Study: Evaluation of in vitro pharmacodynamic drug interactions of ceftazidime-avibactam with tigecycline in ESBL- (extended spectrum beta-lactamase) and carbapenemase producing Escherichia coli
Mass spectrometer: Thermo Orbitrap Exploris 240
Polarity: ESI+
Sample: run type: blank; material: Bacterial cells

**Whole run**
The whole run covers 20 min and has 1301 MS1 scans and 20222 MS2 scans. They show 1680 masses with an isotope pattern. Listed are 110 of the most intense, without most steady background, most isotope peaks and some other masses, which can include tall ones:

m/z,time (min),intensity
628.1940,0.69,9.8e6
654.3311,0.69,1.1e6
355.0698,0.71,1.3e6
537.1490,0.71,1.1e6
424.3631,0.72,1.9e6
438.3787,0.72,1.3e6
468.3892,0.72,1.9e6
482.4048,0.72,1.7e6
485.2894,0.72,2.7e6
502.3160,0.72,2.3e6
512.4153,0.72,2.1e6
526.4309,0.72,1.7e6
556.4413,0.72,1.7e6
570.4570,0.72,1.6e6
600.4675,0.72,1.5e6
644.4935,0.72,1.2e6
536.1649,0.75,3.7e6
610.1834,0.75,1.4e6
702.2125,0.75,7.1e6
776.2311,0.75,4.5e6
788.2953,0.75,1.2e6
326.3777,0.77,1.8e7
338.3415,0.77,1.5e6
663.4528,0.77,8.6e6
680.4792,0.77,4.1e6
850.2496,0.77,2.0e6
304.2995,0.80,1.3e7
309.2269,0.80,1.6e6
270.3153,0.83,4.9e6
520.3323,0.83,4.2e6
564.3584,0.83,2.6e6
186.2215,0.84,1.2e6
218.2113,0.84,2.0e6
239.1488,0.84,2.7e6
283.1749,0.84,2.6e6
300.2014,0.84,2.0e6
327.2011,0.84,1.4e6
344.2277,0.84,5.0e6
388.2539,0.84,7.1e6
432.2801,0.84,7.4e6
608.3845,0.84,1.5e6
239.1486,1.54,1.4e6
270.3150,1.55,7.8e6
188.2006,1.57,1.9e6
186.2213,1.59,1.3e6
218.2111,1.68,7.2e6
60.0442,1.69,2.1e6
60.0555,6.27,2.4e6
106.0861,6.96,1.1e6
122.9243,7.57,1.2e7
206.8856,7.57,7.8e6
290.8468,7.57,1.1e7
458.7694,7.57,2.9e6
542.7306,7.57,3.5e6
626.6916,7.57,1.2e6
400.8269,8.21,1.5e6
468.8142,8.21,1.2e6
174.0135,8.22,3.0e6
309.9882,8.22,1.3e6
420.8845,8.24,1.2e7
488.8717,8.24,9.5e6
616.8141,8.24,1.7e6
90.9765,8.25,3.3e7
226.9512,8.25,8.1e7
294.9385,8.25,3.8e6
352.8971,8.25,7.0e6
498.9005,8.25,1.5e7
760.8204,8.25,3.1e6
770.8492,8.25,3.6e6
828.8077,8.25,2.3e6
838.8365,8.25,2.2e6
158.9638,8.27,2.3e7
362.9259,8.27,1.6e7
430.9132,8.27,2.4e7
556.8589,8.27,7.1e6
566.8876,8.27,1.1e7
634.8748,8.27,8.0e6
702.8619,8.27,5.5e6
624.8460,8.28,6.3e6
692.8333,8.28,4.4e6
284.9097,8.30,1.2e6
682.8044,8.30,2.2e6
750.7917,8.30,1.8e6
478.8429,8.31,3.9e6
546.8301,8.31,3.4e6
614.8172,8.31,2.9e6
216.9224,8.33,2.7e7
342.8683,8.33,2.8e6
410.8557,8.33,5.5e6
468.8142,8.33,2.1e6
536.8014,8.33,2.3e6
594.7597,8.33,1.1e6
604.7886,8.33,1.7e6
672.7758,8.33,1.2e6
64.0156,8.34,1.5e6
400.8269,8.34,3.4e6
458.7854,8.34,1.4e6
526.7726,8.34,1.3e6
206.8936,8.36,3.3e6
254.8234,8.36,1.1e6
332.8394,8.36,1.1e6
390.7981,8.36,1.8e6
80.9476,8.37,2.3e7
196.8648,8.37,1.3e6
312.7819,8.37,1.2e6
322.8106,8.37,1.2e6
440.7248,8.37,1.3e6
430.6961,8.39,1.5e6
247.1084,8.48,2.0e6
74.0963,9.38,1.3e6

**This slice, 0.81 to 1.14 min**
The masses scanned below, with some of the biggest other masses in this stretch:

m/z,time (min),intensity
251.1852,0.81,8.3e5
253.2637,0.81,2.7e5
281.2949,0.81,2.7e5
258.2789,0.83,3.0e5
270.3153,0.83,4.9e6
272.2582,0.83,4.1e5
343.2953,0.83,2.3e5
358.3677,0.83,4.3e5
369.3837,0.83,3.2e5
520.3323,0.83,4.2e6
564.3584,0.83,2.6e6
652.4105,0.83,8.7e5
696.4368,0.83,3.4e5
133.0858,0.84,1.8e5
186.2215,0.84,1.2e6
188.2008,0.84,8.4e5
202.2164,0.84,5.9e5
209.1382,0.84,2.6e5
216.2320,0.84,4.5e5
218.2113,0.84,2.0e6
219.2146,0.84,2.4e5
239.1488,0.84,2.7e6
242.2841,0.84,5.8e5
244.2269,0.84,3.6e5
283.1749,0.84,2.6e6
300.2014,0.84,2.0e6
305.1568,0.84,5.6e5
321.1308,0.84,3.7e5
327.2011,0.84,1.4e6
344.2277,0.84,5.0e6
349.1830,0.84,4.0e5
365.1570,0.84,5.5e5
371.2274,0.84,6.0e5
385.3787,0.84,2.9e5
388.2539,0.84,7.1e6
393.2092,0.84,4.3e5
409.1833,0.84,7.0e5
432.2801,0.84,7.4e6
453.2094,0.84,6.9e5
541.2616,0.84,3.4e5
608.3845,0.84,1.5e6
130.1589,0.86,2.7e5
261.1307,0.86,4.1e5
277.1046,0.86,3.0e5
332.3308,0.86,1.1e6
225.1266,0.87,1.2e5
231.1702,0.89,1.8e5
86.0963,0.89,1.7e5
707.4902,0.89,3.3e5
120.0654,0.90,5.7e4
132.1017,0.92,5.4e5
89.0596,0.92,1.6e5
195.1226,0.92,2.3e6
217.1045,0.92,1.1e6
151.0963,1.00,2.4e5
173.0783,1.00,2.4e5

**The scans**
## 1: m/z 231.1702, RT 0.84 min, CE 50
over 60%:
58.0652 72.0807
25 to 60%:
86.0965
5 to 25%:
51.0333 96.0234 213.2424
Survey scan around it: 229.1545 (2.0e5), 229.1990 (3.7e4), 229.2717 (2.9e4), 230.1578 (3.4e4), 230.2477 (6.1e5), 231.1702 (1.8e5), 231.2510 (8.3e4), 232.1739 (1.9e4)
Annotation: Tentative composition C11H23N2O3+. (p = 0.81). Class: Carboxylic acids and derivatives.
Annotated peaks:
  58.0652: C3H8N+
  72.0807: C4H10N+
  86.0965: C5H12N+
Chance of each structure for C11H22N2O3 [M+H]+:
  0.16 Valylleucine, CC(C)CC(NC(=O)C(N)C(C)C)C(=O)O
  0.84 not listed

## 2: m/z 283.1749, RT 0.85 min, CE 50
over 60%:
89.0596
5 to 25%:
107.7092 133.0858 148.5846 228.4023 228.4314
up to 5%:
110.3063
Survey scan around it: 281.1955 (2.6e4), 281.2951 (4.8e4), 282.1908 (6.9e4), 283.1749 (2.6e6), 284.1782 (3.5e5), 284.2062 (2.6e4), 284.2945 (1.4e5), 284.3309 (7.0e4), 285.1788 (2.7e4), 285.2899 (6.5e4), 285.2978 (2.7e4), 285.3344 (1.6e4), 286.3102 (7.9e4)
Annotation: Best structure, with high confidence: Hexaethylene glycol, OCCOCCOCCOCCOCCOCCO (C12H26O7, [M+H]+). (p = 0.94).
Annotated peaks:
  89.0596: C4H9O2+ (*CCOCCO)
  133.0858: C6H13O3+ (*CCOCCOCCO)
Chance of each structure for C12H26O7 [M+H]+:
  0.94 Hexaethylene glycol, OCCOCCOCCOCCOCCOCCO
  0.06 not listed

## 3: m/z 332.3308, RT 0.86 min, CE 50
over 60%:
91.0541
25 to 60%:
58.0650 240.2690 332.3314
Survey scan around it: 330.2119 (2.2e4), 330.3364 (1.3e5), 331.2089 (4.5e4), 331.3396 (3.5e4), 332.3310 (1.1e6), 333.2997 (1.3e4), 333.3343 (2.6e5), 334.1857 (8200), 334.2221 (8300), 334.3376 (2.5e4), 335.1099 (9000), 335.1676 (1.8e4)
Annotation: The ion is C23H42N+. (p = 1.00). Class: Benzene and substituted derivatives.
Annotated peaks:
  58.0650: C3H8N+
  91.0541: C7H7+
  240.2690: C16H34N+ (loss of C7H8)
  332.3314: precursor

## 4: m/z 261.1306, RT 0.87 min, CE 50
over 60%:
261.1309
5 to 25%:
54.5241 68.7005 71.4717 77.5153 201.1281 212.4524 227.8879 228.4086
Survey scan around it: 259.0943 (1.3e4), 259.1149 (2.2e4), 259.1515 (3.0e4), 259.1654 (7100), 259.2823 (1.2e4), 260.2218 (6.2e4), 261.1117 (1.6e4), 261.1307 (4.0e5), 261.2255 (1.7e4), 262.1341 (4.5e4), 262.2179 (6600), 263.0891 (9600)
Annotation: The ion is C10H22NaO6+. Another ion of the same compound would help confirm this. Much of the strong signal is not assigned to this ion.

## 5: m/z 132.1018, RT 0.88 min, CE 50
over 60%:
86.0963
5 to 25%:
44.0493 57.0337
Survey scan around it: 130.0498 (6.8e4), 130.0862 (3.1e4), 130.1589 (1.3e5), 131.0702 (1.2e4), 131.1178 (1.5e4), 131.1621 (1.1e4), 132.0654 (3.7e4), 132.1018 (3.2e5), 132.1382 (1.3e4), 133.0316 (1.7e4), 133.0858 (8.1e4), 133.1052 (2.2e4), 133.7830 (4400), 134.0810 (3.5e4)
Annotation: Likely Leucine, CC(C)CC(N)C(=O)O or a close isomer (C6H13NO2, [M+H]+). (p = 0.83).
Annotated peaks:
  44.0493: C2H6N+ (loss of C4H8O2)
  57.0337: C3H5O+ (loss of C3H9NO)
  86.0963: C5H12N+ (loss of CH2O2)

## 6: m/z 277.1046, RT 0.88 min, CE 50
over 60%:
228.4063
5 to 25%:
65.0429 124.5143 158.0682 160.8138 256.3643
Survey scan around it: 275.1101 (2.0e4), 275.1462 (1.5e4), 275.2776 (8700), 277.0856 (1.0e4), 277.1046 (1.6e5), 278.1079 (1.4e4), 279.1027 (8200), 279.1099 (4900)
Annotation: Comes out with scan 4, and together they fit one molecule, C10H22O6, as [M+Na]+ there and [M+K]+ here. So this ion is probably C10H22KO6+.

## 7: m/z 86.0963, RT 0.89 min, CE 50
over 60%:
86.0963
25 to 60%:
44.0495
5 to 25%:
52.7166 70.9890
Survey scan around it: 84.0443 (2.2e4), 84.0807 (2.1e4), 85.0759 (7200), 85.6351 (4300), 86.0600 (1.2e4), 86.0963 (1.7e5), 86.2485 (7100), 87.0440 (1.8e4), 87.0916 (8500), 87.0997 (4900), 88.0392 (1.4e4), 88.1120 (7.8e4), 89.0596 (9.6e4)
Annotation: The ion is C5H12N+. This scan alone may not settle the call. (p = 0.98).
Annotated peaks:
  44.0495: C2H6N+ (loss of C3H6)
  86.0963: precursor
Chance of each structure for C5H11N [M+H]+:
  0.12 pentan-2-imine, CCCC(C)=N
  0.03 2-methylbutan-1-imine, CCC(C)C=N
  0.85 not listed

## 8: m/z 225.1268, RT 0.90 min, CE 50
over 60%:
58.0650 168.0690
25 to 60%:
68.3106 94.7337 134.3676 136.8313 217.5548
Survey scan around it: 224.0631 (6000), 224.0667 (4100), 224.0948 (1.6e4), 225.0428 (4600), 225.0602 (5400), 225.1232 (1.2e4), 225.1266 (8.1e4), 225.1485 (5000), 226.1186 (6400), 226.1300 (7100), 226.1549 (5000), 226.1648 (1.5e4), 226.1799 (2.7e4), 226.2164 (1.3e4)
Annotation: The ion is C8H21N2O3S+. This scan alone may not settle the call. (p = 0.96).
Annotated peaks:
  58.0650: C3H8N+
  168.0690: C5H14NO3S+ (loss of C3H7N)

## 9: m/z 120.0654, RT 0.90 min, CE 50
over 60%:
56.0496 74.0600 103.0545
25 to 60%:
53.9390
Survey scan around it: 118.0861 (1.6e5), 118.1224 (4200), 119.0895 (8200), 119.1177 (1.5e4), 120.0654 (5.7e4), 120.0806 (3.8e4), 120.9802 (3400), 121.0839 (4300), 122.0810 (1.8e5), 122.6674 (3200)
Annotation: Likely formula C4H9NO3 ([M+H]+, ion C4H10NO3+). (p = 0.98).
Annotated peaks:
  56.0496: C3H6N+ (loss of CH2O2 + H2O)
  74.0600: C3H8NO+ (loss of CH2O2)
Chance of each structure for C4H9NO3 [M+H]+:
  0.28 threonine, CC(O)C(N)C(=O)O
  0.06 Homoserine, NC(CCO)C(=O)O
  0.66 not listed

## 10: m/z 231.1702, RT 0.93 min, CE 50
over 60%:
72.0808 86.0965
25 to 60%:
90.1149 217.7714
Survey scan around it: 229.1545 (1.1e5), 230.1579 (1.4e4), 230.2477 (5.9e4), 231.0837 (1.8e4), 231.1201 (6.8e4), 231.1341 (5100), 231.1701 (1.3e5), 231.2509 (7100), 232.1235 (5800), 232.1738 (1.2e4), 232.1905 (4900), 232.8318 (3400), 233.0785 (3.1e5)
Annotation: Tentative composition C11H23N2O3+. (p = 0.64). Class: Carboxylic acids and derivatives.
Annotated peaks:
  72.0808: C4H10N+
  86.0965: C5H12N+
Chance of each structure for C11H22N2O3 [M+H]+:
  0.18 Valylleucine, CC(C)CC(NC(=O)C(N)C(C)C)C(=O)O
  0.05 Leucylvaline, CC(C)CC(N)C(=O)NC(C(=O)O)C(C)C
  0.77 not listed

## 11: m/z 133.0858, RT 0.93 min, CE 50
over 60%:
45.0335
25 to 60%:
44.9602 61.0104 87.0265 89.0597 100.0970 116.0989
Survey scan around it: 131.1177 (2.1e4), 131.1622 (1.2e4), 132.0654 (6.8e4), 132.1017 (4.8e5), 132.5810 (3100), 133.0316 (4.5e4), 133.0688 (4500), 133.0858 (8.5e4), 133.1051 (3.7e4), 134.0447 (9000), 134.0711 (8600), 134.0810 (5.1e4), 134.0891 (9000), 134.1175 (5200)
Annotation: Elutes with scan 2, which has this ion among its fragments, so it may be a piece formed before the scan. Without that clue: The ion is C6H13O3+. Much of the strong signal is not assigned to this ion. The spectrum may be mixed.

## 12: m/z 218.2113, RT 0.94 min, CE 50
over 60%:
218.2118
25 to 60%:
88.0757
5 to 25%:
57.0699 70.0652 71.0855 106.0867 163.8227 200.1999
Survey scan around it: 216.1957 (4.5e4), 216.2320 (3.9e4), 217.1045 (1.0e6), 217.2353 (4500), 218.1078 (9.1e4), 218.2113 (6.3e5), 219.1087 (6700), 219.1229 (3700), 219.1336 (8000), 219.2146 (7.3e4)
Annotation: [M+H]+ of C12H27NO2; best candidate, uncertain: 2-[2-hydroxyethyl(octyl)amino]ethanol, CCCCCCCCN(CCO)CCO. (p = 0.59).
Annotated peaks:
  57.0699: C4H9+
  70.0652: C4H8N+
  71.0855: C5H11+
  88.0757: C4H10NO+
  106.0867: C4H12NO2+
  218.2118: precursor
Chance of each structure:
  0.59 2-[2-hydroxyethyl(octyl)amino]ethanol, CCCCCCCCN(CCO)CCO as [M+H]+
  0.07 Dodecanoic acid, CCCCCCCCCCCC(=O)O as [M+NH4]+
  0.34 not listed

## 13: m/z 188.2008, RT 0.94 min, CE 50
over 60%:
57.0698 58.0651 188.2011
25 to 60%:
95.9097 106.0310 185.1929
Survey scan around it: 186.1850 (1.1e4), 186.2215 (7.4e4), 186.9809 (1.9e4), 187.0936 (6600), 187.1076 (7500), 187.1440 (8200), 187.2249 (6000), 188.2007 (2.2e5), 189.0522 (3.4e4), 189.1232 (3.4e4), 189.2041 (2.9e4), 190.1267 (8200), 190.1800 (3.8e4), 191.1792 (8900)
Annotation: Likely formula C11H25NO ([M+H]+, ion C11H26NO+). (p = 0.86).
Annotated peaks:
  57.0698: C4H9+
  58.0651: C3H8N+
  188.2011: precursor
Chance of each structure for C11H25NO [M+H]+:
  0.25 CCCCC(CC)COCCCN
  0.05 3-(Octyloxy)propan-1-amine, CCCCCCCCOCCCN
  0.70 not listed

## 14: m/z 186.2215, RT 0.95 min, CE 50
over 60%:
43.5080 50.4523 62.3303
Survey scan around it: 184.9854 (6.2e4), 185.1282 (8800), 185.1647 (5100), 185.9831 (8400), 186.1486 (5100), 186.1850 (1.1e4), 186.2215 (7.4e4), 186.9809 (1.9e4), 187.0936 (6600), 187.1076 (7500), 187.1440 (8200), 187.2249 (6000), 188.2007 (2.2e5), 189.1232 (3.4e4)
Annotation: The ion is C12H28N+. This scan alone may not settle the call. Much of the strong signal is not assigned to this ion.

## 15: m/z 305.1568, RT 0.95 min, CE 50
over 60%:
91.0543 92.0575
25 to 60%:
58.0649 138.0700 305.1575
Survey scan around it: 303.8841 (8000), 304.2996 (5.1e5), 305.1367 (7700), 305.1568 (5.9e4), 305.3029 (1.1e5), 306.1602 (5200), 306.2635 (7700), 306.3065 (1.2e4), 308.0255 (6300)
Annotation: Appears at about the same time as scan 2, and together they fit one molecule, C12H26O7, as [M+H]+ there and [M+Na]+ here. That would make the ion C12H26NaO7+.

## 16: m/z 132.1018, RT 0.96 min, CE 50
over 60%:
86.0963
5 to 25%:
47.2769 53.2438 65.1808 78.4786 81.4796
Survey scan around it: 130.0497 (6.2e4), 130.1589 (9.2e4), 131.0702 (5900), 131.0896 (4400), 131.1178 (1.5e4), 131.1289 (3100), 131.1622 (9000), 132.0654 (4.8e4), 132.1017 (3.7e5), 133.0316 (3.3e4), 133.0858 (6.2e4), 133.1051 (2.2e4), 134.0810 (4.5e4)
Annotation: Likely Leucine, CC(C)CC(N)C(=O)O or a close isomer (C6H13NO2, [M+H]+). This scan alone may not settle the call. (p = 0.78).
Annotated peaks:
  86.0963: C5H12N+ (loss of CH2O2)

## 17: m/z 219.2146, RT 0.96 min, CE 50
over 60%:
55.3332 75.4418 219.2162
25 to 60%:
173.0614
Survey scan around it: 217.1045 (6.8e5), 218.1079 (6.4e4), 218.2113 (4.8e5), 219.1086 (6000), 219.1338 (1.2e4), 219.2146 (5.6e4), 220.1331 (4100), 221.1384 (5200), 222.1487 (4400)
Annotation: The ion is C12H28NO2+. What was isolated is the M+1 isotope of that ion.

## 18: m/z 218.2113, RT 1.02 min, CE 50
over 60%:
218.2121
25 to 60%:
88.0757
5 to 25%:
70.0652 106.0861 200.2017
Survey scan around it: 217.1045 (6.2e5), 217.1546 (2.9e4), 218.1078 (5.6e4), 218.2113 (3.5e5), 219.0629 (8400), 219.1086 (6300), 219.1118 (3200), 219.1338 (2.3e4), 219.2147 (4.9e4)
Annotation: The ion is C12H28NO2+. (p = 1.00).
Annotated peaks:
  70.0652: C4H8N+
  88.0757: C4H10NO+
  106.0861: C4H12NO2+
  200.2017: C12H26NO+ (loss of H2O)
  218.2121: precursor

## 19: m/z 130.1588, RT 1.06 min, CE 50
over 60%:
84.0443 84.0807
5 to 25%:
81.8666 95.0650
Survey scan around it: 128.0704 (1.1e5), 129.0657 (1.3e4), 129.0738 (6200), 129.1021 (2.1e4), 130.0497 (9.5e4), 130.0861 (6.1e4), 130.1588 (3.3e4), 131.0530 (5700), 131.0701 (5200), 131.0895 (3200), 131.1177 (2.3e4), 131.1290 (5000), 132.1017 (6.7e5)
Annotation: Tentative composition C8H20N+. Much of the strong signal is not assigned to this ion. The spectrum may be mixed.

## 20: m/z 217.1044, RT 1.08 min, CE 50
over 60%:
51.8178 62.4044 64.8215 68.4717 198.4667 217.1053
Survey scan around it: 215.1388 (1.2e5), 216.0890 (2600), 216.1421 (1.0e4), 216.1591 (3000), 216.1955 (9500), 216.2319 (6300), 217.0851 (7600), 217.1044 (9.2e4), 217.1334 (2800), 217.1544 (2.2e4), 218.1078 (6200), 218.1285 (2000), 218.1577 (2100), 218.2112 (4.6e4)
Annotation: The ion is C8H18NaO5+. Another ion of the same compound would help confirm this. Much of the strong signal is not assigned to this ion.

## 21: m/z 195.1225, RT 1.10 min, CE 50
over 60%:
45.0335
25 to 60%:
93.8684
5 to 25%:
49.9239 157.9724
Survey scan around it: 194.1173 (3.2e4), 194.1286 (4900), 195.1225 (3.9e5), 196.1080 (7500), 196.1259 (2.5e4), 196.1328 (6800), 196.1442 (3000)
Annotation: The ion is C8H19O5+. (p = 0.95).
Annotated peaks:
  45.0335: C2H5O+

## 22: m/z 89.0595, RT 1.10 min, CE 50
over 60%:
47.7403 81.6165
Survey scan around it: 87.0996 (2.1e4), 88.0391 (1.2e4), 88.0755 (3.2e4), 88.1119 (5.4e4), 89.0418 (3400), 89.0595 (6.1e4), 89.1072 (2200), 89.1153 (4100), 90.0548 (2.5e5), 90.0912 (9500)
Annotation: The ion is C4H9O2+. May be an in-source fragment. Much of the strong signal is not assigned to this ion.

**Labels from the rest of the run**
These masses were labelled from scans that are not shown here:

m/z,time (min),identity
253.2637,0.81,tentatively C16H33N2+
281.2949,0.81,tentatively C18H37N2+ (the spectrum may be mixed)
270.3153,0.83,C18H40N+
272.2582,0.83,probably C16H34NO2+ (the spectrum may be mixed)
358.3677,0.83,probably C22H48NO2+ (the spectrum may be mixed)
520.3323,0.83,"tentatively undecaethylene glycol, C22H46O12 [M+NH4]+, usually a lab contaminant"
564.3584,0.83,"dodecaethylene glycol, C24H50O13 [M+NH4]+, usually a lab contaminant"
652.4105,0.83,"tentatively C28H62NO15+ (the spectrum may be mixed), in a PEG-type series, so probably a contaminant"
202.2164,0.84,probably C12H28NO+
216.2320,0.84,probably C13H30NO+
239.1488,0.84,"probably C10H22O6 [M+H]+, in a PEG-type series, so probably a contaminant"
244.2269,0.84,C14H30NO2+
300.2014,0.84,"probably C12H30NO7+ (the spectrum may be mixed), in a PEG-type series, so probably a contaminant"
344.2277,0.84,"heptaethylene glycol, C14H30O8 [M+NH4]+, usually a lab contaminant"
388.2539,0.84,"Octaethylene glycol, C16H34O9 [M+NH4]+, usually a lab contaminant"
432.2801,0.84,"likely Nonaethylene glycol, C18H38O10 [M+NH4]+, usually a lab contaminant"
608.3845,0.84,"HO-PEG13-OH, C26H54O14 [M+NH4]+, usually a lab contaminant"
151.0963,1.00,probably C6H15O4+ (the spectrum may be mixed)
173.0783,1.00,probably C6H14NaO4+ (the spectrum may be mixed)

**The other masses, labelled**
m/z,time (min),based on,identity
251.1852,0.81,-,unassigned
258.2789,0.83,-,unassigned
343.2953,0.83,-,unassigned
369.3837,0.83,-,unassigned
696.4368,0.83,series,"probably a PEG-type polymer or detergent, in a series with steps of C2H4O"
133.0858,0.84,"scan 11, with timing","C6H13O3+, probably an in-source fragment of the molecule that gives 283.1749 (Hexaethylene glycol), usually a lab contaminant"
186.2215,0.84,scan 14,probably C12H28N+ (the spectrum may be mixed)
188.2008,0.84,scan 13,probably C11H25NO [M+H]+
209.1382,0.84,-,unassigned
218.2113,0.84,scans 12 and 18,"tentatively 2-[2-hydroxyethyl(octyl)amino]ethanol, C12H27NO2 [M+H]+, usually a lab contaminant"
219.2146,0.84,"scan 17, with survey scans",probably an isotope peak of 218.2113
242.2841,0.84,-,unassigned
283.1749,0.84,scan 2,"Hexaethylene glycol, C12H26O7 [M+H]+, usually a lab contaminant"
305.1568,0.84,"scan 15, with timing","probably [M+Na]+ of the molecule that gives 283.1749 (Hexaethylene glycol), usually a lab contaminant"
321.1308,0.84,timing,"probably [M+K]+ of the molecule that gives 283.1749 (Hexaethylene glycol), usually a lab contaminant"
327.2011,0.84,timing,"probably [M+H]+ of the molecule that gives 344.2277 (heptaethylene glycol), usually a lab contaminant"
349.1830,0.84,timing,"probably [M+Na]+ of the molecule that gives 344.2277 (heptaethylene glycol), usually a lab contaminant"
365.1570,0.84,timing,"probably [M+K]+ of the molecule that gives 344.2277 (heptaethylene glycol), usually a lab contaminant"
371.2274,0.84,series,"probably a PEG-type polymer or detergent, in a series with steps of C2H4O"
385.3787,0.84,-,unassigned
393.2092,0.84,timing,"probably [M+Na]+ of the molecule that gives 388.2539 (Octaethylene glycol), usually a lab contaminant"
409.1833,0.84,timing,"probably [M+K]+ of the molecule that gives 388.2539 (Octaethylene glycol), usually a lab contaminant"
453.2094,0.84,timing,"probably [M+K]+ of the molecule that gives 432.2801 (likely Nonaethylene glycol), usually a lab contaminant"
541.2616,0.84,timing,"probably [M+K]+ of the molecule that gives 520.3323 (tentatively undecaethylene glycol), usually a lab contaminant"
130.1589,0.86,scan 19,tentatively C8H20N+ (the spectrum may be mixed)
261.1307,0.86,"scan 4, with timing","probably [M+Na]+ of the molecule that gives 239.1488 (C10H22O6), in a PEG-type series, so probably a contaminant"
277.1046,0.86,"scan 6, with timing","probably [M+K]+ of the molecule that gives 239.1488 (C10H22O6), in a PEG-type series, so probably a contaminant"
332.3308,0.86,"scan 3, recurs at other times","C23H42N+ (perhaps background, or a peak's tail)"
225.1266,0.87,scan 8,probably C8H21N2O3S+
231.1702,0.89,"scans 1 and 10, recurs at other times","tentatively C11H23N2O3+ (perhaps background, or a peak's tail)"
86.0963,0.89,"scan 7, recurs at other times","probably C5H12N+ (perhaps background, or a peak's tail)"
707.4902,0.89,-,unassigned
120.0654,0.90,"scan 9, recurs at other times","probably C4H9NO3 [M+H]+ (perhaps background, or a peak's tail)"
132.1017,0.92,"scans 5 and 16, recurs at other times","likely Leucine or an isomer, C6H13NO2 [M+H]+ (perhaps background, or a peak's tail)"
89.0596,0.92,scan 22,probably C4H9O2+ (the spectrum may be mixed)
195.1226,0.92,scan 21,C8H19O5+
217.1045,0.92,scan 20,probably C8H18NaO5+ (the spectrum may be mixed)

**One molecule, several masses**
- At 0.83 min, 2 masses probably come from one molecule, tentatively undecaethylene glycol (C22H46O12), usually a lab contaminant: 520.3323 [M+NH4]+ and 541.2616 [M+K]+.
- At 0.84 min, 4 masses probably come from one molecule, Hexaethylene glycol (C12H26O7), usually a lab contaminant: 283.1749 [M+H]+, 305.1568 [M+Na]+, 321.1308 [M+K]+ and 133.0858 fragment.
- At 0.84 min, 2 masses probably come from one molecule, likely Nonaethylene glycol (C18H38O10), usually a lab contaminant: 432.2801 [M+NH4]+ and 453.2094 [M+K]+.
- At 0.84 min, 3 masses probably come from one molecule, Octaethylene glycol (C16H34O9), usually a lab contaminant: 388.2539 [M+NH4]+, 393.2092 [M+Na]+ and 409.1833 [M+K]+.
- At 0.84 min, 4 masses probably come from one molecule, heptaethylene glycol (C14H30O8), usually a lab contaminant: 344.2277 [M+NH4]+, 327.2011 [M+H]+, 349.1830 [M+Na]+ and 365.1570 [M+K]+.
- At 0.84 min, 3 masses probably come from one molecule, C10H22O6, in a PEG-type series, so probably a contaminant: 239.1488 [M+H]+, 261.1307 [M+Na]+ and 277.1046 [M+K]+.